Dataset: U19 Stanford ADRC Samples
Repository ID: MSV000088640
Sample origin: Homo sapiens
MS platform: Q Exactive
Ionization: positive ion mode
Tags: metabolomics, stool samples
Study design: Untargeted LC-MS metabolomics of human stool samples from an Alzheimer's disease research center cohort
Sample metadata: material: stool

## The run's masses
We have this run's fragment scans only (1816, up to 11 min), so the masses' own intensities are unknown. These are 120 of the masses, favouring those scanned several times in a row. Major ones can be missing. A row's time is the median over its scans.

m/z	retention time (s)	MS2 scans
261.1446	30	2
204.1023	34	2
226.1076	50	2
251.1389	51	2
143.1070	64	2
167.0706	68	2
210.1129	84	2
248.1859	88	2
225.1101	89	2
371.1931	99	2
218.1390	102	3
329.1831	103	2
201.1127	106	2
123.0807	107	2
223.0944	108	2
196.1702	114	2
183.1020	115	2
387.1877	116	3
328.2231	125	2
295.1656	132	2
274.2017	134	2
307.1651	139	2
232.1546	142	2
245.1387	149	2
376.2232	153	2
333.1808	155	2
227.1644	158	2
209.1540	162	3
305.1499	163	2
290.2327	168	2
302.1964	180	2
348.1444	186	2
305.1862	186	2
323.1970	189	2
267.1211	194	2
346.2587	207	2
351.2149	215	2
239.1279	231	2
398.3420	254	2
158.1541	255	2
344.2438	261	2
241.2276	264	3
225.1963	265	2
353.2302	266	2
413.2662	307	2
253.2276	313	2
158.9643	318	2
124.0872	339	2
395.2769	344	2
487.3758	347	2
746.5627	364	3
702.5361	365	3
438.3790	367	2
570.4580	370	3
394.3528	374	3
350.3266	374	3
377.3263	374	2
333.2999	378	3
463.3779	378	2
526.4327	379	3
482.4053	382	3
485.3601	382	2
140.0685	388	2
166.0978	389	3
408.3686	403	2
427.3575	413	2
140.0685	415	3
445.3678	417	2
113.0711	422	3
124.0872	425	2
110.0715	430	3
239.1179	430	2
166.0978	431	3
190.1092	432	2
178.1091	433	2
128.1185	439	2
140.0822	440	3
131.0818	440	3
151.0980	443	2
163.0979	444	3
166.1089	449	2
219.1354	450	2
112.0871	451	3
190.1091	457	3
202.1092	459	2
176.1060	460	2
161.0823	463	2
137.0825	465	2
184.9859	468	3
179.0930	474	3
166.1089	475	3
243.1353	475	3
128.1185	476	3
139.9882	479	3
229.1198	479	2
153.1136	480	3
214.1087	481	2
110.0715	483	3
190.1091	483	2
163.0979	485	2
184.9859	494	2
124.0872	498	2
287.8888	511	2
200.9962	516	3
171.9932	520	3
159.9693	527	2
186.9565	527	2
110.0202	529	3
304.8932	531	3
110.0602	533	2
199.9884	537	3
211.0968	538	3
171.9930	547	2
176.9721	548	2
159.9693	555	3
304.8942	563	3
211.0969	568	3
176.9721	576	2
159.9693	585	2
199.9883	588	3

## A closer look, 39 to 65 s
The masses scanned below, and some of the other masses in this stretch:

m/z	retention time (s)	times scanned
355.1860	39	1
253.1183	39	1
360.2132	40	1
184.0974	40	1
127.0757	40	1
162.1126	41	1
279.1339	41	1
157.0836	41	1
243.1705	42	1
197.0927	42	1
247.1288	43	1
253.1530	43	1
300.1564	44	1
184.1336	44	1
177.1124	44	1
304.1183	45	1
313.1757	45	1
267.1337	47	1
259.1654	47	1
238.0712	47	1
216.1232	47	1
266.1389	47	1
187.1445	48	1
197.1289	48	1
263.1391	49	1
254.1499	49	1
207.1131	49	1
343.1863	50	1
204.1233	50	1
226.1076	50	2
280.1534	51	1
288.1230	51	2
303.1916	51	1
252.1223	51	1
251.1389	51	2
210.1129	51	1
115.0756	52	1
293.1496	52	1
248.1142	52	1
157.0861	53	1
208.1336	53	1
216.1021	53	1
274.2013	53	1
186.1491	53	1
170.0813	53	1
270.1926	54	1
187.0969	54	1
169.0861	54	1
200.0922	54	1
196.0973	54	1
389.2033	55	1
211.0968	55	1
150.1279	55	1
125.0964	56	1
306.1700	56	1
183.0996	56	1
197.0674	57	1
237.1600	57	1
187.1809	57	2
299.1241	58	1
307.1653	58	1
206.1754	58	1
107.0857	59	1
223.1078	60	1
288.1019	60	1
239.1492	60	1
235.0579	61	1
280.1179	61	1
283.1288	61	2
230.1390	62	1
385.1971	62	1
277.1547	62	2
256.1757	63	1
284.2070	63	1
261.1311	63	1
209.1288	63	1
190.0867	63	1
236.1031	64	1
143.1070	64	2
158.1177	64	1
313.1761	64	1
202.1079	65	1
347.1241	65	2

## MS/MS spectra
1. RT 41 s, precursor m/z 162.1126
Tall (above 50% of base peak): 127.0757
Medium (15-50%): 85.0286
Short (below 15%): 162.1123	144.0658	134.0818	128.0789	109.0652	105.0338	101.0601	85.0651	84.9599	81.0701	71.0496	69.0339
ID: Ion C7H16NO3+, likely [M+NH4]+ of C7H12O3; structure open.
Annotated peaks: 69.0339: C4H5O+ | 81.0701: C6H9+ | 85.0286: C4H5O2+ | 85.0651: C5H9O+ loss of C2H7NO2 | 127.0757: C7H11O2+ loss of H2O + NH3 | 162.1123: C7H16NO3+ (precursor)

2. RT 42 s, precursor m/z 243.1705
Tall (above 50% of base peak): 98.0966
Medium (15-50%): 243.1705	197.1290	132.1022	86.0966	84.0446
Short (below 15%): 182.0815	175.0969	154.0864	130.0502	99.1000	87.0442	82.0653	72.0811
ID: Ion C12H23N2O3+, likely [M+H]+ of C12H22N2O3; structure open. Likely class: Carboxylic acids and derivatives.
Annotated peaks: 72.0811: C4H10N+ loss of C8H13NO3 | 82.0653: C5H8N+ loss of C7H15NO3 | 84.0446: C4H6NO+ loss of C8H17NO2 | 86.0966: C5H12N+ loss of C7H11NO3 | 87.0442: C4H7O2+ loss of C8H16N2O | 98.0966: C6H12N+ loss of C6H11NO3 | 130.0502: C5H8NO3+ loss of C7H15N | 132.1022: C6H14NO2+ loss of C6H9NO | 154.0864: C8H12NO2+ loss of C4H11NO | 197.1290: C10H17N2O2+ loss of C2H6O | 243.1705: C12H23N2O3+ (precursor)

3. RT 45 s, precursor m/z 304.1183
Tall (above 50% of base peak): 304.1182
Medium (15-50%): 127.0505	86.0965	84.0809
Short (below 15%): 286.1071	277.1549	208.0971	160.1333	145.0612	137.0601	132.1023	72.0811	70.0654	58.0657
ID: Mass differences fit H2O to 286.1071. By mass alone: 145.0612 C5H9N2O3+, 132.1023 C6H14NO2+, 127.0505 C5H7N2O2+, 86.0965 C5H12N+, 84.0809 C5H10N+, 72.0811 C4H10N+, 70.0654 C4H8N+, 58.0657 C3H8N+. Possible markers: 86.0965 (leucine or isoleucine immonium), 84.0809 (lysine or pipecolate immonium), 70.0654 (proline immonium).

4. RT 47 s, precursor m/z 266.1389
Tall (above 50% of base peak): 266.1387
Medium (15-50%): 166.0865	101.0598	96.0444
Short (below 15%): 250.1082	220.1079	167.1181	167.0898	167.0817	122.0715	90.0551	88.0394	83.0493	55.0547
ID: Best ion formula, uncertain: C14H20NO4+.
Annotated peaks: 55.0547: C4H7+ | 83.0493: C5H7O+ loss of C9H13NO3 | 88.0394: C3H6NO2+ loss of C11H14O2 | 90.0551: C3H8NO2+ loss of C11H12O2 | 96.0444: C5H6NO+ loss of C9H14O3 | 101.0598: C5H9O2+ loss of C9H11NO2 | 166.0865: C9H12NO2+ loss of C5H8O2 | 250.1082: C13H16NO4+ loss of CH4 | 266.1387: C14H20NO4+ (precursor)

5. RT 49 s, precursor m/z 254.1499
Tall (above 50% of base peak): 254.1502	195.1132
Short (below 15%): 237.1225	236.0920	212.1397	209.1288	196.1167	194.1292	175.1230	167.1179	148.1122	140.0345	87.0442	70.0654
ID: Level 4: C12H19N3O3 | [M+H]+.
Annotated peaks: 70.0654: C4H8N+ loss of C8H12N2O3 | 87.0442: C4H7O2+ loss of C8H13N3O | 140.0345: C6H6NO3+ loss of C6H14N2 | 148.1122: C10H14N+ loss of C2H6N2O3 | 167.1179: C9H15N2O+ loss of C3H5NO2 | 175.1230: C11H15N2+ loss of CH5NO3 | 194.1292: C10H16N3O+ loss of C2H4O2 | 195.1132: C10H15N2O2+ loss of C2H5NO | 209.1288: C11H17N2O2+ loss of CH3NO | 212.1397: C10H18N3O2+ loss of C2H2O | 254.1502: C12H20N3O3+ (precursor)

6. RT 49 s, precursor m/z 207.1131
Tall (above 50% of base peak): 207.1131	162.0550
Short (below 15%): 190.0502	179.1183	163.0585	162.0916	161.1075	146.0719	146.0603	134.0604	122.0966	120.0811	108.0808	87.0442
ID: Best ion formula, uncertain: C11H15N2O2+.
Annotated peaks: 87.0442: C4H7O2+ loss of C7H8N2 | 120.0811: C8H10N+ loss of C3H5NO2 | 122.0966: C8H12N+ loss of C3H3NO2 | 161.1075: C10H13N2+ loss of CH2O2 | 162.0550: C9H8NO2+ loss of C2H7N | 179.1183: C10H15N2O+ loss of CO | 207.1131: C11H15N2O2+ (precursor)

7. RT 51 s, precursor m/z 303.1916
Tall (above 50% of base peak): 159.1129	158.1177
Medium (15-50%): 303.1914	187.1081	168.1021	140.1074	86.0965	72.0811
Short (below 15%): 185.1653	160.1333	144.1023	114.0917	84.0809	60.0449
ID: Ion C14H27N2O5+, likely [M+H]+ of C14H26N2O5; structure open.
Annotated peaks: 60.0449: C2H6NO+ | 72.0811: C4H10N+ | 84.0809: C5H10N+ | 86.0965: C5H12N+ | 114.0917: C6H12NO+ loss of C8H15NO4 | 140.1074: C8H14NO+ loss of C6H13NO4 | 144.1023: C7H14NO2+ loss of C7H13NO3 | 158.1177: C8H16NO2+ loss of C6H11NO3 | 159.1129: C7H15N2O2+ loss of C7H12O3 | 160.1333: C8H18NO2+ loss of C6H9NO3 | 168.1021: C9H14NO2+ loss of C5H13NO3 | 185.1653: C10H21N2O+ loss of C4H6O4 | 187.1081: C8H15N2O3+ loss of C6H12O2 | 303.1914: C14H27N2O5+ (precursor)

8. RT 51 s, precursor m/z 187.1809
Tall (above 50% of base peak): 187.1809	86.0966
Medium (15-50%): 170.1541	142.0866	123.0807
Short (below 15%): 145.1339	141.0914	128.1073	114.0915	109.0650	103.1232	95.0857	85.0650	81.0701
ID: Ion C10H23N2O+, likely [M+H]+ of C10H22N2O; structure open.
Structure candidates for C10H22N2O [M+H]+, most likely first: C5:0 Cadaverine, CCCCC(=O)NCCCCCN (in silico) (11%) | not listed (89%)
Annotated peaks: 81.0701: C6H9+ | 85.0650: C5H9O+ loss of C5H14N2 | 86.0966: C5H12N+ loss of C5H11NO | 95.0857: C7H11+ | 103.1232: C5H15N2+ loss of C5H8O | 114.0915: C6H12NO+ loss of C4H11N | 128.1073: C7H14NO+ loss of C3H9N | 145.1339: C7H17N2O+ loss of C3H6 | 170.1541: C10H20NO+ loss of NH3 | 187.1809: C10H23N2O+ (precursor)

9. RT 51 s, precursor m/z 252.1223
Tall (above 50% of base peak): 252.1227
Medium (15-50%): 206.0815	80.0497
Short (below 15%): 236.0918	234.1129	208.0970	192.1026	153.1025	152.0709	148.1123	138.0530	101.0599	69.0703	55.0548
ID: Best ion formula, uncertain: C13H18NO4+. A better scan would help confirm this.
Annotated peaks: 55.0548: C4H7+ loss of C9H11NO4 | 69.0703: C5H9+ loss of C8H9NO4 | 80.0497: C5H6N+ loss of C8H12O4 | 101.0599: C5H9O2+ loss of C8H9NO2 | 148.1123: C10H14N+ loss of C3H4O4 | 152.0709: C8H10NO2+ loss of C5H8O2 | 192.1026: C11H14NO2+ loss of C2H4O2 | 206.0815: C11H12NO3+ loss of C2H6O | 208.0970: C11H14NO3+ loss of C2H4O | 234.1129: C13H16NO3+ loss of H2O | 236.0918: C12H14NO4+ loss of CH4 | 252.1227: C13H18NO4+ (precursor)

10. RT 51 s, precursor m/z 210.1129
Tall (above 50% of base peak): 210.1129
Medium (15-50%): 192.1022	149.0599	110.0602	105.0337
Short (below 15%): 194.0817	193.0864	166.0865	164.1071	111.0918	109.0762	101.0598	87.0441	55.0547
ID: Ion formula C11H16NO3+; adduct and structure open.
Structure candidates for C11H15NO3 [M+H]+, most likely first: N,N-bis(2-hydroxyethyl)benzamide, O=C(c1ccccc1)N(CCO)CCO (10%) | not listed (90%)
Annotated peaks: 55.0547: C4H7+ loss of C7H9NO3 | 87.0441: C4H7O2+ loss of C7H9NO | 101.0598: C5H9O2+ loss of C6H7NO | 105.0337: C7H5O+ loss of C4H11NO2 | 110.0602: C6H8NO+ loss of C5H8O2 | 149.0599: C9H9O2+ loss of C2H7NO | 164.1071: C10H14NO+ loss of CH2O2 | 166.0865: C9H12NO2+ loss of C2H4O | 192.1022: C11H14NO2+ loss of H2O | 193.0864: C11H13O3+ loss of NH3 | 194.0817: C10H12NO3+ loss of CH4 | 210.1129: C11H16NO3+ (precursor)

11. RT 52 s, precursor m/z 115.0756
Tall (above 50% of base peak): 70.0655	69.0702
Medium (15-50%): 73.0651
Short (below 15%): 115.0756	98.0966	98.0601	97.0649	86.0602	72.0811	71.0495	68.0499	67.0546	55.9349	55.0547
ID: Mass differences fit C2H2O to 73.0651, CH2O2 to 69.0702. By mass alone: 97.0649 C6H9O+, 73.0651 C4H9O+, 70.0655 C4H8N+, 69.0702 C5H9+, 55.0547 C4H7+. Possible markers: 70.0655 (proline immonium).

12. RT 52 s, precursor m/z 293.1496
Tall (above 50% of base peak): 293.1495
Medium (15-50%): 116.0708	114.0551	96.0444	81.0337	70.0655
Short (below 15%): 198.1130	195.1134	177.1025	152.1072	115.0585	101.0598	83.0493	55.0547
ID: Tentative formulas, best first: C15H21N2O4+ 0.89. Top candidate: [M+H]+ of C15H20N2O4. Assuming C15H21N2O4+: assigned product ions: 198.1130 C10H16NO3+, 195.1134 C10H15N2O2+, 177.1025 C10H13N2O+, 152.1072 C9H14NO+, 116.0708 C5H10NO2+, 114.0551 C5H8NO2+, 101.0598 C5H9O2+, 96.0444 C5H6NO+, 83.0493 C5H7O+, 81.0337 C5H5O+, 70.0655 C4H8N+, 55.0547 C4H7+.

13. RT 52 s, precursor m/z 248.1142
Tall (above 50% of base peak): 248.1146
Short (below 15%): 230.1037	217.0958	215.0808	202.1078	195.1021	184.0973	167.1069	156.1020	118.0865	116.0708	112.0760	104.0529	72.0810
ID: Best ion formula, uncertain: C10H18NO6+. Another ion of the same compound would help confirm this.
Annotated peaks: 72.0810: C4H10N+ loss of C6H8O6 | 112.0760: C6H10NO+ loss of C4H8O5 | 116.0708: C5H10NO2+ loss of C5H8O4 | 118.0865: C5H12NO2+ loss of C5H6O4 | 156.1020: C8H14NO2+ loss of C2H4O4 | 184.0973: C9H14NO3+ loss of CH2O2 + H2O | 202.1078: C9H16NO4+ loss of CH2O2 | 230.1037: C10H16NO5+ loss of H2O | 248.1146: C10H18NO6+ (precursor)

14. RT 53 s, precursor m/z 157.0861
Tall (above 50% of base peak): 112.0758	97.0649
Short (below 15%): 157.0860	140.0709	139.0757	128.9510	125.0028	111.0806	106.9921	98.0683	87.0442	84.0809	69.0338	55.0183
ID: Ion C8H13O3+, likely [M+H]+ of C8H12O3; structure open. Much of the strong signal is not assigned to this ion.

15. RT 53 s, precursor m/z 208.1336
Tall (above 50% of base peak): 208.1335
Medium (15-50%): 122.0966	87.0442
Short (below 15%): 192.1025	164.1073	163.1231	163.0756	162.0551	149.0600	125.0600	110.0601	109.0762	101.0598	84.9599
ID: Ion formula C12H18NO2+; adduct and structure open.
Structure candidates for C12H18NO2 [M]+, most likely first: 4-(2,4,6-trimethylpyridin-1-ium-1-yl)butanoic acid, Cc1cc(C)[n+](CCCC(=O)O)c(C)c1 (21%) | not listed (79%)
Annotated peaks: 87.0442: C4H7O2+ loss of C8H11N | 101.0598: C5H9O2+ loss of C7H9N | 110.0601: C6H8NO+ loss of C6H10O | 122.0966: C8H12N+ loss of C4H6O2 | 125.0600: C7H9O2+ loss of C5H9N | 149.0600: C9H9O2+ loss of C3H9N | 163.0756: C10H11O2+ loss of C2H7N | 164.1073: C10H14NO+ loss of C2H4O | 192.1025: C11H14NO2+ loss of CH4 | 208.1335: C12H18NO2+ (precursor)

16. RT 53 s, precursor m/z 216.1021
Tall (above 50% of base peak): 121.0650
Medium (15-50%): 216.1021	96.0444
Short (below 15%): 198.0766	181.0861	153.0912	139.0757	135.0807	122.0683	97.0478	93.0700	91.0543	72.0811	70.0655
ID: Ion C13H14NO2+, likely [M+H]+ of C13H13NO2; structure open.
Annotated peaks: 96.0444: C5H6NO+ loss of C8H8O | 121.0650: C8H9O+ loss of C5H5NO | 216.1021: C13H14NO2+ (precursor)

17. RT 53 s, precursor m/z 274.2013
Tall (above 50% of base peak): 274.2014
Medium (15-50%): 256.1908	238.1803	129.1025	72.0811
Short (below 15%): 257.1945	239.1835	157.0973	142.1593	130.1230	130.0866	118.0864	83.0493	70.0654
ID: Best ion formula, uncertain: C14H28NO4+.
Annotated peaks: 70.0654: C4H8N+ | 72.0811: C4H10N+ | 83.0493: C5H7O+ loss of C9H21NO3 | 118.0864: C5H12NO2+ loss of C9H16O2 | 130.0866: C6H12NO2+ loss of C8H16O2 | 130.1230: C7H16NO+ loss of C7H12O3 | 142.1593: C9H20N+ loss of C5H8O4 | 238.1803: C14H24NO2+ loss of 2 H2O | 256.1908: C14H26NO3+ loss of H2O | 274.2014: C14H28NO4+ (precursor)

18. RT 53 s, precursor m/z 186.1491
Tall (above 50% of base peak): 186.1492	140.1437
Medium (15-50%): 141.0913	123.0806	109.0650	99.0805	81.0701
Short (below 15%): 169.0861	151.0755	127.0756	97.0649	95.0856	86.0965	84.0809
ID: Ion C10H20NO2+, likely [M+H]+ of C10H19NO2; structure open.
Annotated peaks: 81.0701: C6H9+ loss of C4H11NO2 | 84.0809: C5H10N+ loss of C5H10O2 | 86.0965: C5H12N+ loss of C5H8O2 | 95.0856: C7H11+ loss of C3H9NO2 | 97.0649: C6H9O+ loss of C4H11NO | 99.0805: C6H11O+ loss of C4H9NO | 109.0650: C7H9O+ | 123.0806: C8H11O+ | 127.0756: C7H11O2+ loss of C3H9N | 140.1437: C9H18N+ loss of CH2O2 | 141.0913: C8H13O2+ loss of C2H7N | 186.1492: C10H20NO2+ (precursor)

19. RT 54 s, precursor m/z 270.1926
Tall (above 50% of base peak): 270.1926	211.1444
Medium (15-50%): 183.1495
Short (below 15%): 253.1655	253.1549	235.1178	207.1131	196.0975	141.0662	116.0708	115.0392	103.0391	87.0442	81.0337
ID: Best ion formula, uncertain: C12H24N5O2+.
Structure candidates for C12H23N5O2 [M+H]+, most likely first: cyclo(L-Leu-Arg), CC(C)CC1NC(=O)C(CCCNC(=N)N)NC1=O (29%) | not listed (71%)
Annotated peaks: 81.0337: C5H5O+ loss of C7H19N5O | 87.0442: C4H7O2+ loss of C8H17N5 | 116.0708: C5H10NO2+ loss of C7H14N4 | 141.0662: C6H9N2O2+ loss of C6H15N3 | 183.1495: C10H19N2O+ loss of C2H5N3O | 211.1444: C11H19N2O2+ loss of CH5N3 | 253.1655: C12H21N4O2+ loss of NH3 | 270.1926: C12H24N5O2+ (precursor)

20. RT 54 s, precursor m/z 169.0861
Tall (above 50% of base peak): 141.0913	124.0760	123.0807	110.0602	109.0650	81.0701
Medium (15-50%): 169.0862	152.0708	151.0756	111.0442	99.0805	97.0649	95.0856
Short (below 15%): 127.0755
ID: Ion C9H13O3+, likely [M+H]+ of C9H12O3; structure open.
Structure candidates for C9H12O3 [M+H]+, most likely first: Epoxyoxophorone, CC1(C)CC(=O)C2OC2(C)C1=O (7%) | 2-[(E)-but-2-en-2-yl]-3-(hydroxymethyl)-2H-furan-5-one, CC=C(C)C1OC(=O)C=C1CO (3%) | 3-acetyl-4-ethylidene-5-methyloxolan-2-one, CC=C1C(C)OC(=O)C1C(C)=O (3%) | not listed (87%)
Annotated peaks: 81.0701: C6H9+ loss of C3H4O3 | 95.0856: C7H11+ loss of C2H2O3 | 97.0649: C6H9O+ loss of C3H4O2 | 99.0805: C6H11O+ loss of C3H2O2 | 109.0650: C7H9O+ loss of C2H4O2 | 111.0442: C6H7O2+ loss of C3H6O | 123.0807: C8H11O+ loss of CH2O2 | 127.0755: C7H11O2+ loss of C2H2O | 141.0913: C8H13O2+ loss of CO | 151.0756: C9H11O2+ loss of H2O | 169.0862: C9H13O3+ (precursor)

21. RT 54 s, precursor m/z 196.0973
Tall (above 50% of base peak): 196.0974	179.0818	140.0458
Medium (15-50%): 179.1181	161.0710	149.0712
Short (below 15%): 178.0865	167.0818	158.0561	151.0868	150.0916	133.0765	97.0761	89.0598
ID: Best ion formula, uncertain: C10H14NO3+. Much of the strong signal is not assigned to this ion.

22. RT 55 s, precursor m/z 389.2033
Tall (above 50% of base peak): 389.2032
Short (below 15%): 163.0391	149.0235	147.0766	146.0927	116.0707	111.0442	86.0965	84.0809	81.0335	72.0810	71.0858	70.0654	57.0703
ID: Best ion formula, uncertain: C16H29N4O7+.
Annotated peaks: 57.0703: C4H9+ | 70.0654: C4H8N+ | 71.0858: C5H11+ | 72.0810: C4H10N+ | 81.0335: C5H5O+ | 84.0809: C5H10N+ | 86.0965: C5H12N+ | 111.0442: C6H7O2+ | 116.0707: C5H10NO2+ | 146.0927: C5H12N3O2+ | 147.0766: C5H11N2O3+ | 149.0235: C8H5O3+ | 163.0391: C9H7O3+ | 389.2032: C16H29N4O7+ (precursor)

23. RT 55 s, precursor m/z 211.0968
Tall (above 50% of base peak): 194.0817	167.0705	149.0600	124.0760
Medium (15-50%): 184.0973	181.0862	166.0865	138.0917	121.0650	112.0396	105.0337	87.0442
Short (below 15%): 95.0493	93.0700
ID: Ion C11H15O4+, likely [M+H]+ of C11H14O4; structure open.
Annotated peaks: 87.0442: C4H7O2+ loss of C7H8O2 | 93.0700: C7H9+ loss of C4H6O4 | 95.0493: C6H7O+ loss of C5H8O3 | 105.0337: C7H5O+ loss of C4H10O3 | 121.0650: C8H9O+ loss of C3H6O3 | 149.0600: C9H9O2+ loss of C2H6O2 | 167.0705: C9H11O3+ loss of C2H4O | 181.0862: C10H13O3+ loss of CH2O

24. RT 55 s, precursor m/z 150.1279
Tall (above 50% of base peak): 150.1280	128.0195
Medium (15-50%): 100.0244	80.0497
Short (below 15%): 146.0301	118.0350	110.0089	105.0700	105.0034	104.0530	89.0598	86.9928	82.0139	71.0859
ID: Best ion formula, uncertain: C10H16N+. Another ion of the same compound would help confirm this.

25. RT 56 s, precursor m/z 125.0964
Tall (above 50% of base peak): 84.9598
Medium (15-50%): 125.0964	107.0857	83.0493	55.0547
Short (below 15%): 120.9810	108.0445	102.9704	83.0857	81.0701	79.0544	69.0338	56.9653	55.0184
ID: Ion C8H13O+, likely [M+H]+ of C8H12O; structure open. Much of the strong signal is not assigned to this ion.

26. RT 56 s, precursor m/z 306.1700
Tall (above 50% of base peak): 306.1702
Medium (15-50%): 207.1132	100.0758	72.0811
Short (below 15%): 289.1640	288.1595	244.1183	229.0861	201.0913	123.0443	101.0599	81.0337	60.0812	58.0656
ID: Best ion formula, uncertain: C17H24NO4+.
Annotated peaks: 58.0656: C3H8N+ | 60.0812: C3H10N+ | 72.0811: C4H10N+ | 81.0337: C5H5O+ | 100.0758: C5H10NO+ | 101.0599: C5H9O2+ | 123.0443: C7H7O2+ loss of C10H17NO2 | 201.0913: C13H13O2+ loss of C4H11NO2 | 229.0861: C14H13O3+ | 288.1595: C17H22NO3+ loss of H2O | 306.1702: C17H24NO4+ (precursor)

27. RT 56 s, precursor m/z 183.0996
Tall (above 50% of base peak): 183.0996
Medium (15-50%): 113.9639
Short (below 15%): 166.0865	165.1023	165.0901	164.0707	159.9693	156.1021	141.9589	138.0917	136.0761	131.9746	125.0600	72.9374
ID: Likely inorganic or metal-containing ion.

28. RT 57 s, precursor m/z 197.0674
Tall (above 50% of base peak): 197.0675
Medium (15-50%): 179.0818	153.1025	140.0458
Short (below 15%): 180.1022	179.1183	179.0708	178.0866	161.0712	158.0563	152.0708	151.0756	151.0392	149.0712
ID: Ion C7H9N4O3+, likely [M+H]+ of C7H8N4O3; structure open.

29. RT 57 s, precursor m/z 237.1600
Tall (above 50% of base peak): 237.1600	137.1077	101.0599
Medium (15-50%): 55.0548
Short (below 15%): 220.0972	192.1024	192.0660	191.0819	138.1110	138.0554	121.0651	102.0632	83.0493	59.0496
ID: Ion formula C13H21N2O2+; adduct and structure open.
Annotated peaks: 55.0548: C4H7+ loss of C9H14N2O2 | 59.0496: C3H7O+ loss of C10H14N2O | 83.0493: C5H7O+ loss of C8H14N2O | 101.0599: C5H9O2+ loss of C8H12N2 | 137.1077: C8H13N2+ loss of C5H8O2 | 138.0554: C7H8NO2+ loss of C6H13N | 237.1600: C13H21N2O2+ (precursor)

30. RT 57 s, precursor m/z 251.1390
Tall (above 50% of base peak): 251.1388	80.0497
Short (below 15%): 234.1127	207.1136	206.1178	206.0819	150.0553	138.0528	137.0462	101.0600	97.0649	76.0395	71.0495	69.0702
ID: Ion formula C13H19N2O3+; adduct and structure open.
Annotated peaks: 69.0702: C5H9+ loss of C8H10N2O3 | 71.0495: C4H7O+ loss of C9H12N2O2 | 76.0395: C2H6NO2+ loss of C11H13NO | 80.0497: C5H6N+ loss of C8H13NO3 | 97.0649: C6H9O+ loss of C7H10N2O2 | 101.0600: C5H9O2+ loss of C8H10N2O | 150.0553: C8H8NO2+ loss of C5H11NO | 206.0819: C11H12NO3+ loss of C2H7N | 206.1178: C12H16NO2+ loss of CH3NO | 207.1136: C11H15N2O2+ loss of C2H4O | 234.1127: C13H16NO3+ loss of NH3 | 251.1388: C13H19N2O3+ (precursor)

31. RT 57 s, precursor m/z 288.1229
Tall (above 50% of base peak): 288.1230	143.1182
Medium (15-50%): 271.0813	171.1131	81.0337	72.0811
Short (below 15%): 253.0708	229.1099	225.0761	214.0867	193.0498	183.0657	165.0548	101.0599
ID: By mass alone: 171.1131 C8H15N2O2+, 143.1182 C7H15N2O+, 101.0599 C5H9O2+, 81.0337 C5H5O+, 72.0811 C4H10N+.

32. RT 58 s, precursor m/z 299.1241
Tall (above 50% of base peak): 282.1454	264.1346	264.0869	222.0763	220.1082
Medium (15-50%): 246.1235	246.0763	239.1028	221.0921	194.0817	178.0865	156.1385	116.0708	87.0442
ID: Best ion formula, uncertain: C13H19N2O6+.
Structure candidates for C13H15NO6 [M+NH4]+, most likely first: O=C(O)CCc1cc(O)c2n(c1=O)C(C(=O)O)CCC2 (10%) | not listed (90%)
Annotated peaks: 87.0442: C4H7O2+ | 116.0708: C5H10NO2+ loss of C8H9NO4 | 178.0865: C10H12NO2+ loss of C3H7NO4 | 194.0817: C10H12NO3+ loss of C3H7NO3 | 221.0921: C11H13N2O3+ loss of C2H6O3 | 222.0763: C11H12NO4+ loss of C2H7NO2 | 239.1028: C11H15N2O4+ loss of C2H4O2 | 246.0763: C13H12NO4+ loss of 2 H2O + NH3 | 264.0869: C13H14NO5+ loss of H2O + NH3

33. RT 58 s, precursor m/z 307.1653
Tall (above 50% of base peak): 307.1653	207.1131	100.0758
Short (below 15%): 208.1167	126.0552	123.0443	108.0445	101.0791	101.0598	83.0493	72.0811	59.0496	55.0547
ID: Best ion formula, uncertain: C16H23N2O4+. Another ion of the same compound would help confirm this.
Annotated peaks: 55.0547: C4H7+ | 72.0811: C4H10N+ | 100.0758: C5H10NO+ | 101.0598: C5H9O2+ | 108.0445: C6H6NO+ loss of C10H17NO3 | 126.0552: C6H8NO2+ loss of C10H15NO2 | 207.1131: C11H15N2O2+ loss of C5H8O2 | 307.1653: C16H23N2O4+ (precursor)

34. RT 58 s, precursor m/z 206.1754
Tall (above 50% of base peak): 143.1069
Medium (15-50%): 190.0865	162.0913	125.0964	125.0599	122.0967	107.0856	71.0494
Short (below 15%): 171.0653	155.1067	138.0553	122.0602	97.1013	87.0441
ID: Ion C10H24NO3+, likely [M+NH4]+ of C10H20O3; structure open.
Annotated peaks: 71.0494: C4H7O+ | 87.0441: C4H7O2+ | 97.1013: C7H13+ | 107.0856: C8H11+ | 125.0964: C8H13O+ | 143.1069: C8H15O2+

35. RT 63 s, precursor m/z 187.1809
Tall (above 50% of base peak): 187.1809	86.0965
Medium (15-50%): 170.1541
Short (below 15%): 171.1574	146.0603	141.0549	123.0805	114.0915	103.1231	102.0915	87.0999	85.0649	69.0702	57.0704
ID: Ion C10H23N2O+, likely [M+H]+ of C10H22N2O; structure open.
Structure candidates for C10H22N2O [M+H]+, most likely first: C5:0 Cadaverine, CCCCC(=O)NCCCCCN (in silico) (6%) | N-(5-aminopentyl)-3-methylbutanamide, CC(C)CC(=O)NCCCCCN (in silico) (5%) | not listed (89%)
Annotated peaks: 57.0704: C4H9+ loss of C6H14N2O | 85.0649: C5H9O+ loss of C5H14N2 | 86.0965: C5H12N+ loss of C5H11NO | 103.1231: C5H15N2+ loss of C5H8O | 114.0915: C6H12NO+ loss of C4H11N | 170.1541: C10H20NO+ loss of NH3 | 187.1809: C10H23N2O+ (precursor)

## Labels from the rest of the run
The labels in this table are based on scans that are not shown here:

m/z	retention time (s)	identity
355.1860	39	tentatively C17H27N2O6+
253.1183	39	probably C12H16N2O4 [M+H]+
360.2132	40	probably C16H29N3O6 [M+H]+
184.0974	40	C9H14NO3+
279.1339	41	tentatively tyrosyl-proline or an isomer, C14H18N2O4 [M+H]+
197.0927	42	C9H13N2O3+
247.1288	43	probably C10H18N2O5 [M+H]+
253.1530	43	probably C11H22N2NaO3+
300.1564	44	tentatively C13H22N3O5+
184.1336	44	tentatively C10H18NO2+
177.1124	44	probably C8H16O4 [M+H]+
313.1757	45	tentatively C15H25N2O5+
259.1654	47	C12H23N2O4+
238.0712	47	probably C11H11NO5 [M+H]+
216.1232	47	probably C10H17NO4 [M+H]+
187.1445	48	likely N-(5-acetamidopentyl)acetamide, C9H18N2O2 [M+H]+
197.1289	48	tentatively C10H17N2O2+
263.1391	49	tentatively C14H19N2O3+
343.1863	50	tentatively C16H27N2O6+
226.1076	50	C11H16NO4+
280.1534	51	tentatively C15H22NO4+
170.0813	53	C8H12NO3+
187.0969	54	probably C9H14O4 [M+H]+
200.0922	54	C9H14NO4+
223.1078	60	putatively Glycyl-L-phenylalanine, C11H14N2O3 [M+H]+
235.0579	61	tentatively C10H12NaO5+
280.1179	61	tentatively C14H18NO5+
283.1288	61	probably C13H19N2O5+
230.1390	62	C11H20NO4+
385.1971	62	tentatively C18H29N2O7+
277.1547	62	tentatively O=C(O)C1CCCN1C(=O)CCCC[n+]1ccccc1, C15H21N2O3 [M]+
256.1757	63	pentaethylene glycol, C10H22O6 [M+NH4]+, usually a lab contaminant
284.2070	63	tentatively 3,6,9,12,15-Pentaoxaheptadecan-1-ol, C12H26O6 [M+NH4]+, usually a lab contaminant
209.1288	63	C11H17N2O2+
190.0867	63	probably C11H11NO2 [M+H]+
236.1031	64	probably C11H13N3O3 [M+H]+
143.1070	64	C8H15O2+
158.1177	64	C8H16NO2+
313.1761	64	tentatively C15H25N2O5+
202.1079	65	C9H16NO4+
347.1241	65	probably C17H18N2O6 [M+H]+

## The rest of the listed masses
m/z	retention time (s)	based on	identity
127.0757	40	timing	probably [M+H-H2O]+ of the molecule that gives 162.1126 (C7H12O3)
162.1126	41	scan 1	probably C7H12O3 [M+NH4]+
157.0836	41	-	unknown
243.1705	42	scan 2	probably C12H22N2O3 [M+H]+
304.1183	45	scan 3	unknown
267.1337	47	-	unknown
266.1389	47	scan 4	tentatively C14H20NO4+
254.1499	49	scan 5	probably C12H19N3O3 [M+H]+
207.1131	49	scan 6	tentatively C11H15N2O2+
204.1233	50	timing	probably [M+NH4]+ of the molecule that gives 187.0969 (C9H14O4)
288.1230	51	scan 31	unknown
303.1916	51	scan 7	probably C14H26N2O5 [M+H]+
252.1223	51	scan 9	tentatively C13H18NO4+
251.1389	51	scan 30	C13H19N2O3+
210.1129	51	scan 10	C11H16NO3+
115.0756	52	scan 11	unknown
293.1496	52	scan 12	unknown
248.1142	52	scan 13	tentatively C10H18NO6+
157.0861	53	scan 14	probably C8H12O3 [M+H]+ (the spectrum may be mixed)
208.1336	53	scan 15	C12H18NO2+
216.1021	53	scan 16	probably C13H13NO2 [M+H]+
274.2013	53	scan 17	tentatively C14H28NO4+
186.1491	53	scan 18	probably C10H19NO2 [M+H]+
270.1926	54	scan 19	tentatively C12H24N5O2+
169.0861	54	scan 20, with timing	probably [M+H-H2O]+ of the molecule that gives 187.0969 (C9H14O4)
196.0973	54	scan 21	tentatively C10H14NO3+ (the spectrum may be mixed)
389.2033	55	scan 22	tentatively C16H29N4O7+
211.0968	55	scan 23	probably C11H14O4 [M+H]+
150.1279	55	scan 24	tentatively C10H16N+
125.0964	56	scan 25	probably C8H12O [M+H]+ (the spectrum may be mixed)
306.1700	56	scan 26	tentatively C17H24NO4+
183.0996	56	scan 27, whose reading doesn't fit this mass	unknown
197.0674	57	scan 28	probably C7H8N4O3 [M+H]+
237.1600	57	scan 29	C13H21N2O2+
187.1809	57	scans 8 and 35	probably C10H22N2O [M+H]+
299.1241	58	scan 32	tentatively C13H19N2O6+
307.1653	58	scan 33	tentatively C16H23N2O4+
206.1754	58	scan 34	probably C10H20O3 [M+NH4]+
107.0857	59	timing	probably [M+H-H2O]+ of the molecule that gives 125.0964 (C8H12O)
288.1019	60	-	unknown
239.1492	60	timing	probably [M+H]+ of the molecule that gives 256.1757 (pentaethylene glycol), usually a lab contaminant
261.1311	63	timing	probably [M+Na]+ of the molecule that gives 256.1757 (pentaethylene glycol), usually a lab contaminant

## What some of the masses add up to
- At 41 s, 2 masses probably come from one molecule, C7H12O3: 162.1126 [M+NH4]+ and 127.0757 [M+H-H2O]+.
- At 54 s, 3 masses probably come from one molecule, C9H14O4: 187.0969 [M+H]+, 204.1233 [M+NH4]+ and 169.0861 [M+H-H2O]+.
- At 56 s, 2 masses probably come from one molecule, C8H12O: 125.0964 [M+H]+ and 107.0857 [M+H-H2O]+.
- At 63 s, 3 masses probably come from one molecule, pentaethylene glycol (C10H22O6), usually a lab contaminant: 256.1757 [M+NH4]+, 239.1492 [M+H]+ and 261.1311 [M+Na]+.